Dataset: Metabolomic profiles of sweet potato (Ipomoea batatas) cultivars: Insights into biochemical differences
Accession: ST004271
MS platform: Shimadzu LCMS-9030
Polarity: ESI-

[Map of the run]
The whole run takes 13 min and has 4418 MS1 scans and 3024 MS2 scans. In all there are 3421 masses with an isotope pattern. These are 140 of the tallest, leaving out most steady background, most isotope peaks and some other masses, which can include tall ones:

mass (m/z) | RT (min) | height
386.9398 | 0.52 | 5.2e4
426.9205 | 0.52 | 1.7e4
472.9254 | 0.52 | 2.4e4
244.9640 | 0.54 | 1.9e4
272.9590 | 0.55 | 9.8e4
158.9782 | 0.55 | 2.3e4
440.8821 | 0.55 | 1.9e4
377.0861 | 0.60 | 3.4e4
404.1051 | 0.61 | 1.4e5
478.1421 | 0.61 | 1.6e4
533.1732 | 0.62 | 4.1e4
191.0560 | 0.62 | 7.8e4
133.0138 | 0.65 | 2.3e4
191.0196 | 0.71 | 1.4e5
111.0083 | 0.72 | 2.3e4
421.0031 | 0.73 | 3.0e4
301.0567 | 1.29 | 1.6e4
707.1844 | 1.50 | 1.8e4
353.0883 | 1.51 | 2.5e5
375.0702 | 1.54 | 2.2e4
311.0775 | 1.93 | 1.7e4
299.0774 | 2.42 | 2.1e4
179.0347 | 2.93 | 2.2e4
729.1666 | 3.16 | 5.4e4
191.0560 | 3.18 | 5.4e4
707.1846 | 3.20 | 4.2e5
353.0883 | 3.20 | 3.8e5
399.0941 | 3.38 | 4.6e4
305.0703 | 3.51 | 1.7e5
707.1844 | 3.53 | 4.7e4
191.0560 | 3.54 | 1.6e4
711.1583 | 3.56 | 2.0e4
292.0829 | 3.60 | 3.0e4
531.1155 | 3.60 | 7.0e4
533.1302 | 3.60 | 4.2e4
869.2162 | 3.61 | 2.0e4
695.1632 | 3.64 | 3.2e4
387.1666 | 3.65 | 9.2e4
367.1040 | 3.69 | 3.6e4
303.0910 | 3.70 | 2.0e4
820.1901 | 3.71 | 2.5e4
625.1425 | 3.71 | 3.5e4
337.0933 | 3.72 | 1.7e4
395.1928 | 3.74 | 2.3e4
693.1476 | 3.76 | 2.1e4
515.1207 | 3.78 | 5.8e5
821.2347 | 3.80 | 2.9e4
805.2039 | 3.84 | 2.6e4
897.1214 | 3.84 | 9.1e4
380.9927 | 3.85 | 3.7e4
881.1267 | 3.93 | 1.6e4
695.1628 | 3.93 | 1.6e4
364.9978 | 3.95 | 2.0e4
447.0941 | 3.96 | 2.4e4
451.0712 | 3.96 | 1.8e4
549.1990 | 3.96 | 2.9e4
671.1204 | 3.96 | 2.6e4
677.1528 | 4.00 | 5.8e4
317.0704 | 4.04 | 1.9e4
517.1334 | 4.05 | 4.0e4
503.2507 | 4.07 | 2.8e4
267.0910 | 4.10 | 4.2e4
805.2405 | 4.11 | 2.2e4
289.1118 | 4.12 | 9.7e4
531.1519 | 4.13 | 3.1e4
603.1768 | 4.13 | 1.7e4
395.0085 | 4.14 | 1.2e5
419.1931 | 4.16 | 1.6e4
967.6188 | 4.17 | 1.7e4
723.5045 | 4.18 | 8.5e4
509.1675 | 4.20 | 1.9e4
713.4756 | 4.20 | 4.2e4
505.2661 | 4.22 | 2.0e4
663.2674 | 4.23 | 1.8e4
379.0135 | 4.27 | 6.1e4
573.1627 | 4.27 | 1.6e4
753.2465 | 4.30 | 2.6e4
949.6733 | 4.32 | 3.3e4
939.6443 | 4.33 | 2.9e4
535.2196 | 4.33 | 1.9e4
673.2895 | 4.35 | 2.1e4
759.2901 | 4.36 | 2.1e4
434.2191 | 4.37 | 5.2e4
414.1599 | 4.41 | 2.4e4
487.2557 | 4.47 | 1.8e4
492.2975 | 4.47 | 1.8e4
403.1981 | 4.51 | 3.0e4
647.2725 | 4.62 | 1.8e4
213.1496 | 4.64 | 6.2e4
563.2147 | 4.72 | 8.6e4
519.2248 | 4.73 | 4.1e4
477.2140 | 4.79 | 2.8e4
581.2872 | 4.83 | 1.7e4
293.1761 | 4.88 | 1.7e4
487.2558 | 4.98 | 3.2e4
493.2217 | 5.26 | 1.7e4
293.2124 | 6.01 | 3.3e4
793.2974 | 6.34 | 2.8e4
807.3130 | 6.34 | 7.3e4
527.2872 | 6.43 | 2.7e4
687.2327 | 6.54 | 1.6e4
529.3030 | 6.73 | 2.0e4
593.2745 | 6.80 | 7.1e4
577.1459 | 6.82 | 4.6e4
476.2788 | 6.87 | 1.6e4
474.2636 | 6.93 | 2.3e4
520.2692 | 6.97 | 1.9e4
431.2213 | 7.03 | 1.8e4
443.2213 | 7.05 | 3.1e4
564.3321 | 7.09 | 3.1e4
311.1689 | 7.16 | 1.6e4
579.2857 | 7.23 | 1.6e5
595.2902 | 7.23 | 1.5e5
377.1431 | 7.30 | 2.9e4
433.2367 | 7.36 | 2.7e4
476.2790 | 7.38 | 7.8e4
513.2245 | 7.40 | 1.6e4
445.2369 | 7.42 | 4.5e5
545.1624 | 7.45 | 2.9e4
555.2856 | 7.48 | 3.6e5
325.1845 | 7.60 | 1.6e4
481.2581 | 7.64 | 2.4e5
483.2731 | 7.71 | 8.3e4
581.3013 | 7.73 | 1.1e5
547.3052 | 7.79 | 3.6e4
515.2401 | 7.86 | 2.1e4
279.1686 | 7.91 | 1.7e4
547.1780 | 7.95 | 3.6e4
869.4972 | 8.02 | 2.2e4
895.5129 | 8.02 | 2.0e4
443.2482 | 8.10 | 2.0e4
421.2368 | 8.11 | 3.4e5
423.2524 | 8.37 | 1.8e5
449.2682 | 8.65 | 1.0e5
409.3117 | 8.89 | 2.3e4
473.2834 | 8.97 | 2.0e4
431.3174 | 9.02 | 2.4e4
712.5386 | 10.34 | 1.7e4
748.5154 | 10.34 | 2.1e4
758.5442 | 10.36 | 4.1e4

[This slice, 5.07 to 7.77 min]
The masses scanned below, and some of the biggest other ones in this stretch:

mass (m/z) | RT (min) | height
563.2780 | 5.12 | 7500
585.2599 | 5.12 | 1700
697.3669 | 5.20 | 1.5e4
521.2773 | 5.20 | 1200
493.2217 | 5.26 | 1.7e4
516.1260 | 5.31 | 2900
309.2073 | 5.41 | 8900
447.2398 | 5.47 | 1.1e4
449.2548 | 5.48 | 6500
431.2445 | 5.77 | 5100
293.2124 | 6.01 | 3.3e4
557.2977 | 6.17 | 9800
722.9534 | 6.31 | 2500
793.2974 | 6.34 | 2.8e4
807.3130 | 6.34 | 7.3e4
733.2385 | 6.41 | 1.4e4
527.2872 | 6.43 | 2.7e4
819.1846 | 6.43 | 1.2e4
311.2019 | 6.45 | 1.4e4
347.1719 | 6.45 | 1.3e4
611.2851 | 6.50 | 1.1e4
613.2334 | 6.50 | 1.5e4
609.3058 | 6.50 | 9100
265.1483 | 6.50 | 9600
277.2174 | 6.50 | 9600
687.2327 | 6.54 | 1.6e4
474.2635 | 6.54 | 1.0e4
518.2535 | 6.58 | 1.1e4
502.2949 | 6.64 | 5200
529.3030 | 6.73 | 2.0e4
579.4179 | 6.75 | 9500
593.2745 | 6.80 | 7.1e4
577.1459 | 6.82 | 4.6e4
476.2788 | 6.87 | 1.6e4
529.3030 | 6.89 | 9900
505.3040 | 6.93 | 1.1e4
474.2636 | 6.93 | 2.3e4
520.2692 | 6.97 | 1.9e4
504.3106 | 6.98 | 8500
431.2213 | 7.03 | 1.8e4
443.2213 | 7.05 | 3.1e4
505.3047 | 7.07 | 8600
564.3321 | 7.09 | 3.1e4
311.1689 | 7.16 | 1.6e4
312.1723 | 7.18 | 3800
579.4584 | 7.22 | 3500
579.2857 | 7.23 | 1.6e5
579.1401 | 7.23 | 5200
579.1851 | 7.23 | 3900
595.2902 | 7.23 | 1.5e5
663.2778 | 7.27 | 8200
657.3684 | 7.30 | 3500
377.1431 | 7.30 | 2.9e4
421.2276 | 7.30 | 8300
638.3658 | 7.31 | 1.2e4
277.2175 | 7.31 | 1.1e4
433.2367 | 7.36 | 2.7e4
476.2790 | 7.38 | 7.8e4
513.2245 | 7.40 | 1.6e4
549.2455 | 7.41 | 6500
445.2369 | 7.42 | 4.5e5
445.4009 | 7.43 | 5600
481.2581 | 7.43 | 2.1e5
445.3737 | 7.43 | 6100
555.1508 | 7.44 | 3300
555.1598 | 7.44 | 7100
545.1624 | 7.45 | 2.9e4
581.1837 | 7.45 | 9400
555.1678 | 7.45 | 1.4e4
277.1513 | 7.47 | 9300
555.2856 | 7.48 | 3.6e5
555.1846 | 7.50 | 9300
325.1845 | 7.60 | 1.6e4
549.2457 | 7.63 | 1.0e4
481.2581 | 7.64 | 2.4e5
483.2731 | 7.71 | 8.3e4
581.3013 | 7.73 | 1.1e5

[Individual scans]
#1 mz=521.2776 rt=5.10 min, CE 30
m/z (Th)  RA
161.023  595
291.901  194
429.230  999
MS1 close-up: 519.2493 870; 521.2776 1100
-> The ion is C28H41O9-. A better scan would help confirm this.

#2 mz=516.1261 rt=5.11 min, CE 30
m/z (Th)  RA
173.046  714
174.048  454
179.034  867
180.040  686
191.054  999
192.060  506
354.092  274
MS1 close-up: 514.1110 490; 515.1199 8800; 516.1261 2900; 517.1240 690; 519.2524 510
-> Best ion formula, uncertain: C25H23O12-. What was isolated is the M+1 isotope of that ion.

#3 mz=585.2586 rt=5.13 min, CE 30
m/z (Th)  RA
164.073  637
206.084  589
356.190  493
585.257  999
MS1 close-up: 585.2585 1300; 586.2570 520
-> Best ion formula, uncertain: C32H38N2NaO7-. This ion alone may not settle the call.
Annotated peaks: 585.257 C32H38N2NaO7- (precursor); 356.190 C24H24N2O-•; 206.084 C14H10N2-•

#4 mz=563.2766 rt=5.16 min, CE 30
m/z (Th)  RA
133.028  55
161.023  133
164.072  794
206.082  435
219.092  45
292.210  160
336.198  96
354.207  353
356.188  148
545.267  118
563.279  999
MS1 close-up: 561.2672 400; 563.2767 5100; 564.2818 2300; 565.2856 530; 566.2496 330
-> Ion C32H39N2O7-, likely [M-H]- of C32H40N2O7; structure open.
Annotated peaks: 563.279 C32H39N2O7- (precursor); 545.267 C32H37N2O6- (H2O lost); 356.188 C24H24N2O-•; 354.207 C22H28NO3-; 336.198 C22H26NO2-; 219.092 C15H11N2-; 206.082 C11H12NO3-; 164.072 C9H10NO2-

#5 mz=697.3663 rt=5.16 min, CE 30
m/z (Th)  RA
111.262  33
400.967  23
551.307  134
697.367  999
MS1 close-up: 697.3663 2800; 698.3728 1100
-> Best ion formula, uncertain: C32H57O16-. A better scan would help confirm this.
Annotated peaks: 697.367 C32H57O16- (precursor); 551.307 C26H47O12-

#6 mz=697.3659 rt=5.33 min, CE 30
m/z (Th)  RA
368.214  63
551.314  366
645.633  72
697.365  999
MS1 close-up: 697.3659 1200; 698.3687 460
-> Best ion formula, uncertain: C32H57O16-. A better scan would help confirm this.

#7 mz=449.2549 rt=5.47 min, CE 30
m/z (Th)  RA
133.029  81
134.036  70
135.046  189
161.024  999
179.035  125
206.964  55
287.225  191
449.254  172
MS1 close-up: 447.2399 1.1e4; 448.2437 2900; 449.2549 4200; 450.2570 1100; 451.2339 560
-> Ion C25H37O7-, likely [M-H]- of C25H38O7; structure open. Class: Cinnamic acids and derivatives.
Annotated peaks: 449.254 C25H37O7- (precursor); 179.035 C9H7O4-; 161.024 C9H5O3-; 135.046 C8H7O2-; 133.029 C8H5O2-

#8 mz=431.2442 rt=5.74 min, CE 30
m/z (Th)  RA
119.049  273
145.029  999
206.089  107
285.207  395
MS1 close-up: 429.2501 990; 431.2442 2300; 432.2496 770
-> The ion is C25H35O6-.
Annotated peaks: 285.207 C16H29O4-; 145.029 C9H5O2-; 119.049 C8H7O-

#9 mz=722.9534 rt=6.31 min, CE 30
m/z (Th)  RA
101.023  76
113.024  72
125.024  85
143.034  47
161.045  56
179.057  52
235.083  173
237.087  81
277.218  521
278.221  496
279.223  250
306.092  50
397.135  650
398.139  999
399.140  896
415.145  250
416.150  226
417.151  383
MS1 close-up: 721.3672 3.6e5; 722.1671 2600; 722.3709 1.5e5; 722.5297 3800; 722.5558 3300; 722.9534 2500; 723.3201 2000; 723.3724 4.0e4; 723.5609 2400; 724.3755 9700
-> Fragments with one fitting formula: 125.024 C6H5O3-, 113.024 C5H5O3-. The spectrum may be mixed.

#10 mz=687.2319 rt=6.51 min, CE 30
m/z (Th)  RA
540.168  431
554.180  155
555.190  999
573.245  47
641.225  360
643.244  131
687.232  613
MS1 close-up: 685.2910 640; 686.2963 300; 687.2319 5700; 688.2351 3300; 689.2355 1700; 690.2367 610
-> Mass differences fit CH2O2 to 641.225. Ranked ion formulas (unconfirmed): C43H37ClFO5-, score 0.17.

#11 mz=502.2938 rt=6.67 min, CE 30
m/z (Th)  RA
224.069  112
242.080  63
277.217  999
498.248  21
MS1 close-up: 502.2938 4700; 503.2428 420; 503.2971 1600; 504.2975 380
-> Ion C25H45NO7P-, likely [M-H]- of C25H46NO7P; structure open. Class: Glycerophospholipids.
Candidates for C25H46NO7P [M-H]-, with the chance of each: 43% CCC=CCC=CCC=CCCCCCCCC(=O)OCC(O)COP(=O)(O)OCCN(C)C; 57% other
Annotated peaks: 277.217 C18H29O2-; 242.080 C7H17NO6P-; 224.069 C7H15NO5P-

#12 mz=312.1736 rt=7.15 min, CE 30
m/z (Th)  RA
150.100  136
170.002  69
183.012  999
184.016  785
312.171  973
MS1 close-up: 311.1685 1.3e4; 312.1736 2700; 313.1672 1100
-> Ion C17H27O3S-, likely [M-H]- of C17H28O3S; structure open. Class: Benzene and substituted derivatives. What was isolated is the M+1 isotope of that ion.

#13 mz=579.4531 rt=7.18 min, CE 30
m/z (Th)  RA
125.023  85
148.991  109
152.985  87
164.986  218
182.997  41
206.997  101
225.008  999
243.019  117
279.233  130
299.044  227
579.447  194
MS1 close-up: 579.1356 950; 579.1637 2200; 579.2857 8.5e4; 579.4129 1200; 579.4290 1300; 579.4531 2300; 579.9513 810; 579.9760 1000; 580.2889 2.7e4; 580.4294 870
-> Ranked ion formulas (unconfirmed): C30H64N2O6P-, score 0.40. The spectrum may be mixed.

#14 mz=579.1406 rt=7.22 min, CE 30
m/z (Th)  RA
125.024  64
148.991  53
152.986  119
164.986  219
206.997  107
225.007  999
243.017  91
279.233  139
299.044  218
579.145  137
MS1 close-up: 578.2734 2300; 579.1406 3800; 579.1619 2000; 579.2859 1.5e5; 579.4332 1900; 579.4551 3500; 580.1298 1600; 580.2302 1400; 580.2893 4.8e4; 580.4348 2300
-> Fragments with one fitting formula: 125.024 C6H5O3-. Ranked ion formulas (unconfirmed): C23H31O15S-, score 0.11. The spectrum may be mixed.

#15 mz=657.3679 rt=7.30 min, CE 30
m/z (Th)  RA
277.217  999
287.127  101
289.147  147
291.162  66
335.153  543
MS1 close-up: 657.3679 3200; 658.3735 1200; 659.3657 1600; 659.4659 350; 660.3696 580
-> Ranked ion formulas (unconfirmed): C36H54N2O7P-, score 0.09.

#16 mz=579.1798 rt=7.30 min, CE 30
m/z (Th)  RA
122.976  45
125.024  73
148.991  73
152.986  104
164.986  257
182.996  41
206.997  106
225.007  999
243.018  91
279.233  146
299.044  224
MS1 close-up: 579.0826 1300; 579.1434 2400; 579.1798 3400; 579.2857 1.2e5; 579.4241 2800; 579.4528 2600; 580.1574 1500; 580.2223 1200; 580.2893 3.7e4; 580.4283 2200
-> Fragments with one fitting formula: 125.024 C6H5O3-. Ranked ion formulas (unconfirmed): C21H39O14S2-, score 0.08. The spectrum may be mixed.

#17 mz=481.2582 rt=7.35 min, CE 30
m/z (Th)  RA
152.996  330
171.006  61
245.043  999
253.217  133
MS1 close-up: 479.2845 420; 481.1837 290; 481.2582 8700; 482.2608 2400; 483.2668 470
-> Tentatively the lipid LPG 16:1 (C22H43O9P, [M-H]-).
Annotated peaks: 253.217 C16H29O2-; 245.043 C6H14O8P-; 171.006 C3H8O6P-; 152.996 C3H6O5P-

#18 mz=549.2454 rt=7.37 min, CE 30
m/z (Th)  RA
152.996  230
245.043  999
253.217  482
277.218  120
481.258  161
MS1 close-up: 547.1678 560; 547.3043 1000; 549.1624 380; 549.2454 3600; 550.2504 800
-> Appears at about the same time as scan 17, and the two masses fit one molecule, C22H43O9P, as [M-H]- there and [M-H+HCOONa]- here. Without that clue: Probably LPA 18:1, C21H41O7P, as [M+CF3COO]-. This ion alone may not settle the call.
Annotated peaks: 253.217 C16H29O2-

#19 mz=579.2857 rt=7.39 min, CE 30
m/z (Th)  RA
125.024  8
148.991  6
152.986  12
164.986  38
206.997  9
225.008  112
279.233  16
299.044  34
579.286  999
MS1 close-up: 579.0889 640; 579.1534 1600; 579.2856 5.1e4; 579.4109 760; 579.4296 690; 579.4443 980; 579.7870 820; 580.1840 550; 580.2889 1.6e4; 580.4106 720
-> Probably SQMG 18:2, C27H48O11S, as [M-H]-.
Annotated peaks: 579.286 C27H47O11S- (precursor); 299.044 C9H15O9S-; 279.233 C18H31O2-; 225.008 C6H9O7S-; 206.997 C6H7O6S-; 164.986 C4H5O5S-; 152.986 C3H5O5S-; 148.991 C4H5O4S-; 125.024 C6H5O3-

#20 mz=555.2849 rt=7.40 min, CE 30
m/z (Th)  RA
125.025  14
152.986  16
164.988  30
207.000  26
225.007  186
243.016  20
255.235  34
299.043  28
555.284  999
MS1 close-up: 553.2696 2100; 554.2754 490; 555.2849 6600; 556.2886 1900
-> Ion C25H47O11S-, likely [M-H]- of C25H48O11S; structure open. Class: Glycerolipids.
Annotated peaks: 555.284 C25H47O11S- (precursor); 299.043 C9H15O9S-; 225.007 C6H9O7S-; 152.986 C3H5O5S-; 125.025 C6H5O3-

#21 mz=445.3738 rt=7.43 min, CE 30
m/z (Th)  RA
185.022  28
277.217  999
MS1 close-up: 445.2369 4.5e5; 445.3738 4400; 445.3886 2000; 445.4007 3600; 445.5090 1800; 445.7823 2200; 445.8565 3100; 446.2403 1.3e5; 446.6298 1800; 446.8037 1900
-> Reads as multiply charged ion. This ion alone may not settle the call. The spectrum may be mixed.

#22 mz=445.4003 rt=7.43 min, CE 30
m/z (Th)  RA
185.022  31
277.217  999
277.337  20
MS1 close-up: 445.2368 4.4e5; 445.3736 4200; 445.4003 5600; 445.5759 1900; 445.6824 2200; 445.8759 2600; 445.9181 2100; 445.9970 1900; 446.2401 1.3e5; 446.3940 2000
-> Reads as multiply charged ion. This ion alone may not settle the call. The spectrum may be mixed.

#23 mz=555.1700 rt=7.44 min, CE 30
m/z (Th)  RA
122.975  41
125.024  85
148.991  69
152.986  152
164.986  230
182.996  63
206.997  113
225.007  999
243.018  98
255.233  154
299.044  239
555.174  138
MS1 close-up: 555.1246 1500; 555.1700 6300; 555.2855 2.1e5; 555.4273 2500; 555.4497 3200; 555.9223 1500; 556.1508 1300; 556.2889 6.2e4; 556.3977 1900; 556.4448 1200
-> Fragments with one fitting formula: 125.024 C6H5O3-. Ranked ion formulas (unconfirmed): C29H31O9S-, score 0.09. The spectrum may be mixed.

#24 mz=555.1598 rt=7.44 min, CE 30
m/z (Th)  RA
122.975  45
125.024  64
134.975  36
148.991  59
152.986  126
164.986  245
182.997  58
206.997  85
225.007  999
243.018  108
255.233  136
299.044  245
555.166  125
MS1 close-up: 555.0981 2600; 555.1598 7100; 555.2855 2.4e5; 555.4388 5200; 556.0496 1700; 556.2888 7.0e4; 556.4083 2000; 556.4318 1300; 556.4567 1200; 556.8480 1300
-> Ranked ion formulas (unconfirmed): C22H35O12S2-, score 0.58. Under C22H35O12S2-: fragment formulas: 299.044 C9H15O9S-, 255.233 C16H31O2-, 243.018 C6H11O8S-, 225.007 C6H9O7S-, 206.997 C6H7O6S-, 182.997 C4H7O6S-, 164.986 C4H5O5S-, 152.986 C3H5O5S-, 148.991 C4H5O4S-, 125.024 C6H5O3-, 122.975 C2H3O4S-. The spectrum may be mixed.

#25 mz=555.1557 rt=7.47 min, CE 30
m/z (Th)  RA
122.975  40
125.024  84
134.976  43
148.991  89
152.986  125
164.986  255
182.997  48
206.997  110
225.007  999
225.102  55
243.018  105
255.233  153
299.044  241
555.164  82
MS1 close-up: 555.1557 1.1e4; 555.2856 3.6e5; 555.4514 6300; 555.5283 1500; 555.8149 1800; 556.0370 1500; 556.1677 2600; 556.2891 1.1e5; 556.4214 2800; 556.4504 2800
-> Ranked ion formulas (unconfirmed): C25H31O12S-, score 0.19. The spectrum may be mixed.

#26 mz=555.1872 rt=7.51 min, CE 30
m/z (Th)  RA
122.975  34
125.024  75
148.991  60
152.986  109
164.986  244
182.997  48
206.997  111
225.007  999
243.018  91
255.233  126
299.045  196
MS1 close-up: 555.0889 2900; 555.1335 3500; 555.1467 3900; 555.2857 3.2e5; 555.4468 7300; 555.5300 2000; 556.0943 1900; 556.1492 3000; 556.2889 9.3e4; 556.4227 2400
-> Ranked ion formulas (unconfirmed): C21H35N2O13S-, score 0.12. The spectrum may be mixed.

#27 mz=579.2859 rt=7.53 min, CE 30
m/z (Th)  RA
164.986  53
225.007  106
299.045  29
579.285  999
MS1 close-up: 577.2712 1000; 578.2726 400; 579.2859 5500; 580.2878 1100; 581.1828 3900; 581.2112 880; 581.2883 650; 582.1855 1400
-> Probably SQMG 18:2, C27H48O11S, as [M-H]-.
Annotated peaks: 579.285 C27H47O11S- (precursor); 299.045 C9H15O9S-; 225.007 C6H9O7S-; 164.986 C4H5O5S-

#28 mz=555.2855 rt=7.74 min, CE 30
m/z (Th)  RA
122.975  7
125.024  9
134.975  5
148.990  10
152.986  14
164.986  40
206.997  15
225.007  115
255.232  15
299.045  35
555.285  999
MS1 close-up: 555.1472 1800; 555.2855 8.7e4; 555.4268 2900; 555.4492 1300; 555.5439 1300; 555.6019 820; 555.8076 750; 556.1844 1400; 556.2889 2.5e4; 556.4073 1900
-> Ion C25H47O11S-, likely [M-H]- of C25H48O11S; structure open. Class: Glycerolipids.
Annotated peaks: 555.285 C25H47O11S- (precursor); 299.045 C9H15O9S-; 255.232 C16H31O2-; 225.007 C6H9O7S-; 206.997 C6H7O6S-; 164.986 C4H5O5S-; 152.986 C3H5O5S-; 148.990 C4H5O4S-; 125.024 C6H5O3-; 122.975 C2H3O4S-

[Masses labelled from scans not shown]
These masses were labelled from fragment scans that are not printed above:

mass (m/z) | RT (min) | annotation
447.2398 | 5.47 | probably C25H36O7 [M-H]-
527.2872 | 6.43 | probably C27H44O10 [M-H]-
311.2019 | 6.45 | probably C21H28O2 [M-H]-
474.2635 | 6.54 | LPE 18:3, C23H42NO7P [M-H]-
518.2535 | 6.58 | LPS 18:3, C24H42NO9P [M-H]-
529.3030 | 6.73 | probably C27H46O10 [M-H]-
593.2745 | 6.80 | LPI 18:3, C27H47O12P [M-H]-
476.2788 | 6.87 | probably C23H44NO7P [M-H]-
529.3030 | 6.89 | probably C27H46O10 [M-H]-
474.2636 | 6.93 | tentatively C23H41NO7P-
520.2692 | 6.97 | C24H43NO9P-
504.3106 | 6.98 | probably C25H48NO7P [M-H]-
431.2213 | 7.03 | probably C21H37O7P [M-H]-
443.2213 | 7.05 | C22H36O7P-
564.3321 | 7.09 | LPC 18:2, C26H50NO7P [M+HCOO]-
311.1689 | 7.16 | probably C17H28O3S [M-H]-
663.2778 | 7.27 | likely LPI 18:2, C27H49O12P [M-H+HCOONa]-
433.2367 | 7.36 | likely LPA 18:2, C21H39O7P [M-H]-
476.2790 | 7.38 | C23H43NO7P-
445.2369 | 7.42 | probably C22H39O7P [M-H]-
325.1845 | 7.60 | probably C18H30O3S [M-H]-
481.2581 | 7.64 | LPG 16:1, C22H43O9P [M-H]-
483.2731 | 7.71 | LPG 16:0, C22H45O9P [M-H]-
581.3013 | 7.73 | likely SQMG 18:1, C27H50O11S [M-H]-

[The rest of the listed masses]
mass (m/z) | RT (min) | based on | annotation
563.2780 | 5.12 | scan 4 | probably C32H40N2O7 [M-H]-
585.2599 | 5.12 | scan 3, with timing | probably [M+Na-2H]- of the molecule that gives 563.2780 (C32H40N2O7)
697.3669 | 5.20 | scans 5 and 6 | tentatively C32H57O16-
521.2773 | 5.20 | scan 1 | probably C28H41O9-
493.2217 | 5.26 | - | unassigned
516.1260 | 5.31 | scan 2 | perhaps an isotope peak of C25H23O12-
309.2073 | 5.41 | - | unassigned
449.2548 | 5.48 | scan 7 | probably C25H38O7 [M-H]-
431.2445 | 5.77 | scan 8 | C25H35O6-
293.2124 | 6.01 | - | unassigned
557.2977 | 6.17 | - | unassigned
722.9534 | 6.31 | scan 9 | unassigned
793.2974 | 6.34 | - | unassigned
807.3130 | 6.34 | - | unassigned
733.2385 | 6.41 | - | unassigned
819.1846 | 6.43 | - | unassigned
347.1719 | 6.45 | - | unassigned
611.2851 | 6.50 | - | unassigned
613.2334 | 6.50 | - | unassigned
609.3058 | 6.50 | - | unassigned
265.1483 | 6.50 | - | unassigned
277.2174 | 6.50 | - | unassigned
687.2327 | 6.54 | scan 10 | unassigned
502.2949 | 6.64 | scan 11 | probably C25H46NO7P [M-H]-
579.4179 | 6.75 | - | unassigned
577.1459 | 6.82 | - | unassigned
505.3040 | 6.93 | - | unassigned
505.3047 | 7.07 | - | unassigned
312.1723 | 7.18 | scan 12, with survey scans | probably an isotope peak of 311.1689
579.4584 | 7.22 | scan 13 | unassigned
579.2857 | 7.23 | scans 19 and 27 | likely SQMG 18:2, C27H48O11S [M-H]-
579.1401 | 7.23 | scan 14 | unassigned
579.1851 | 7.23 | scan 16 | unassigned
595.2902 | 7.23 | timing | probably [M-H]- of the molecule that gives 663.2778 (likely LPI 18:2)
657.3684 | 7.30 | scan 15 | unassigned
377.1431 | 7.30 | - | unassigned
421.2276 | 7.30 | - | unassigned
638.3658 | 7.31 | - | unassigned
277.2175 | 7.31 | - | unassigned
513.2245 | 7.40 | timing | probably [M-H+HCOONa]- of the molecule that gives 445.2369 (C22H39O7P)
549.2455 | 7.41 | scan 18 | likely LPA 18:1, C21H41O7P [M+CF3COO]-
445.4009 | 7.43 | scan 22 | probably a multiply charged ion
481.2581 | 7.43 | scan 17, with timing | tentatively LPG 16:1, C22H43O9P [M-H]-, though it may just be [M+HCOO]- of the molecule that gives 549.2455 (likely LPA 18:1)
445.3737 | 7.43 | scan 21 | probably a multiply charged ion
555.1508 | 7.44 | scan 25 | unassigned
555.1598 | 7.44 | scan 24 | unassigned
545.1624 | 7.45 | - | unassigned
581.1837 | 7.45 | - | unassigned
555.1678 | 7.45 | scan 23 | unassigned
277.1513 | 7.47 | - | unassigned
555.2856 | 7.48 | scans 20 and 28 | probably C25H48O11S [M-H]-
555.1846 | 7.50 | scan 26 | unassigned
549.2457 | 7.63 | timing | probably [M-H+HCOONa]- of the molecule that gives 481.2581 (LPG 16:1)

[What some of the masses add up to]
- At 5.12 min, 2 masses probably come from one molecule, C32H40N2O7: 563.2780 [M-H]- and 585.2599 [M+Na-2H]-.
- At 7.27 min, 2 masses probably come from one molecule, likely LPI 18:2 (C27H49O12P): 663.2778 [M-H+HCOONa]- and 595.2902 [M-H]-.
- At 7.42 min, 2 masses probably come from one molecule, C22H39O7P: 445.2369 [M-H]- and 513.2245 [M-H+HCOONa]-.
- At 7.64 min, 2 masses probably come from one molecule, LPG 16:1 (C22H43O9P): 481.2581 [M-H]- and 549.2457 [M-H+HCOONa]-.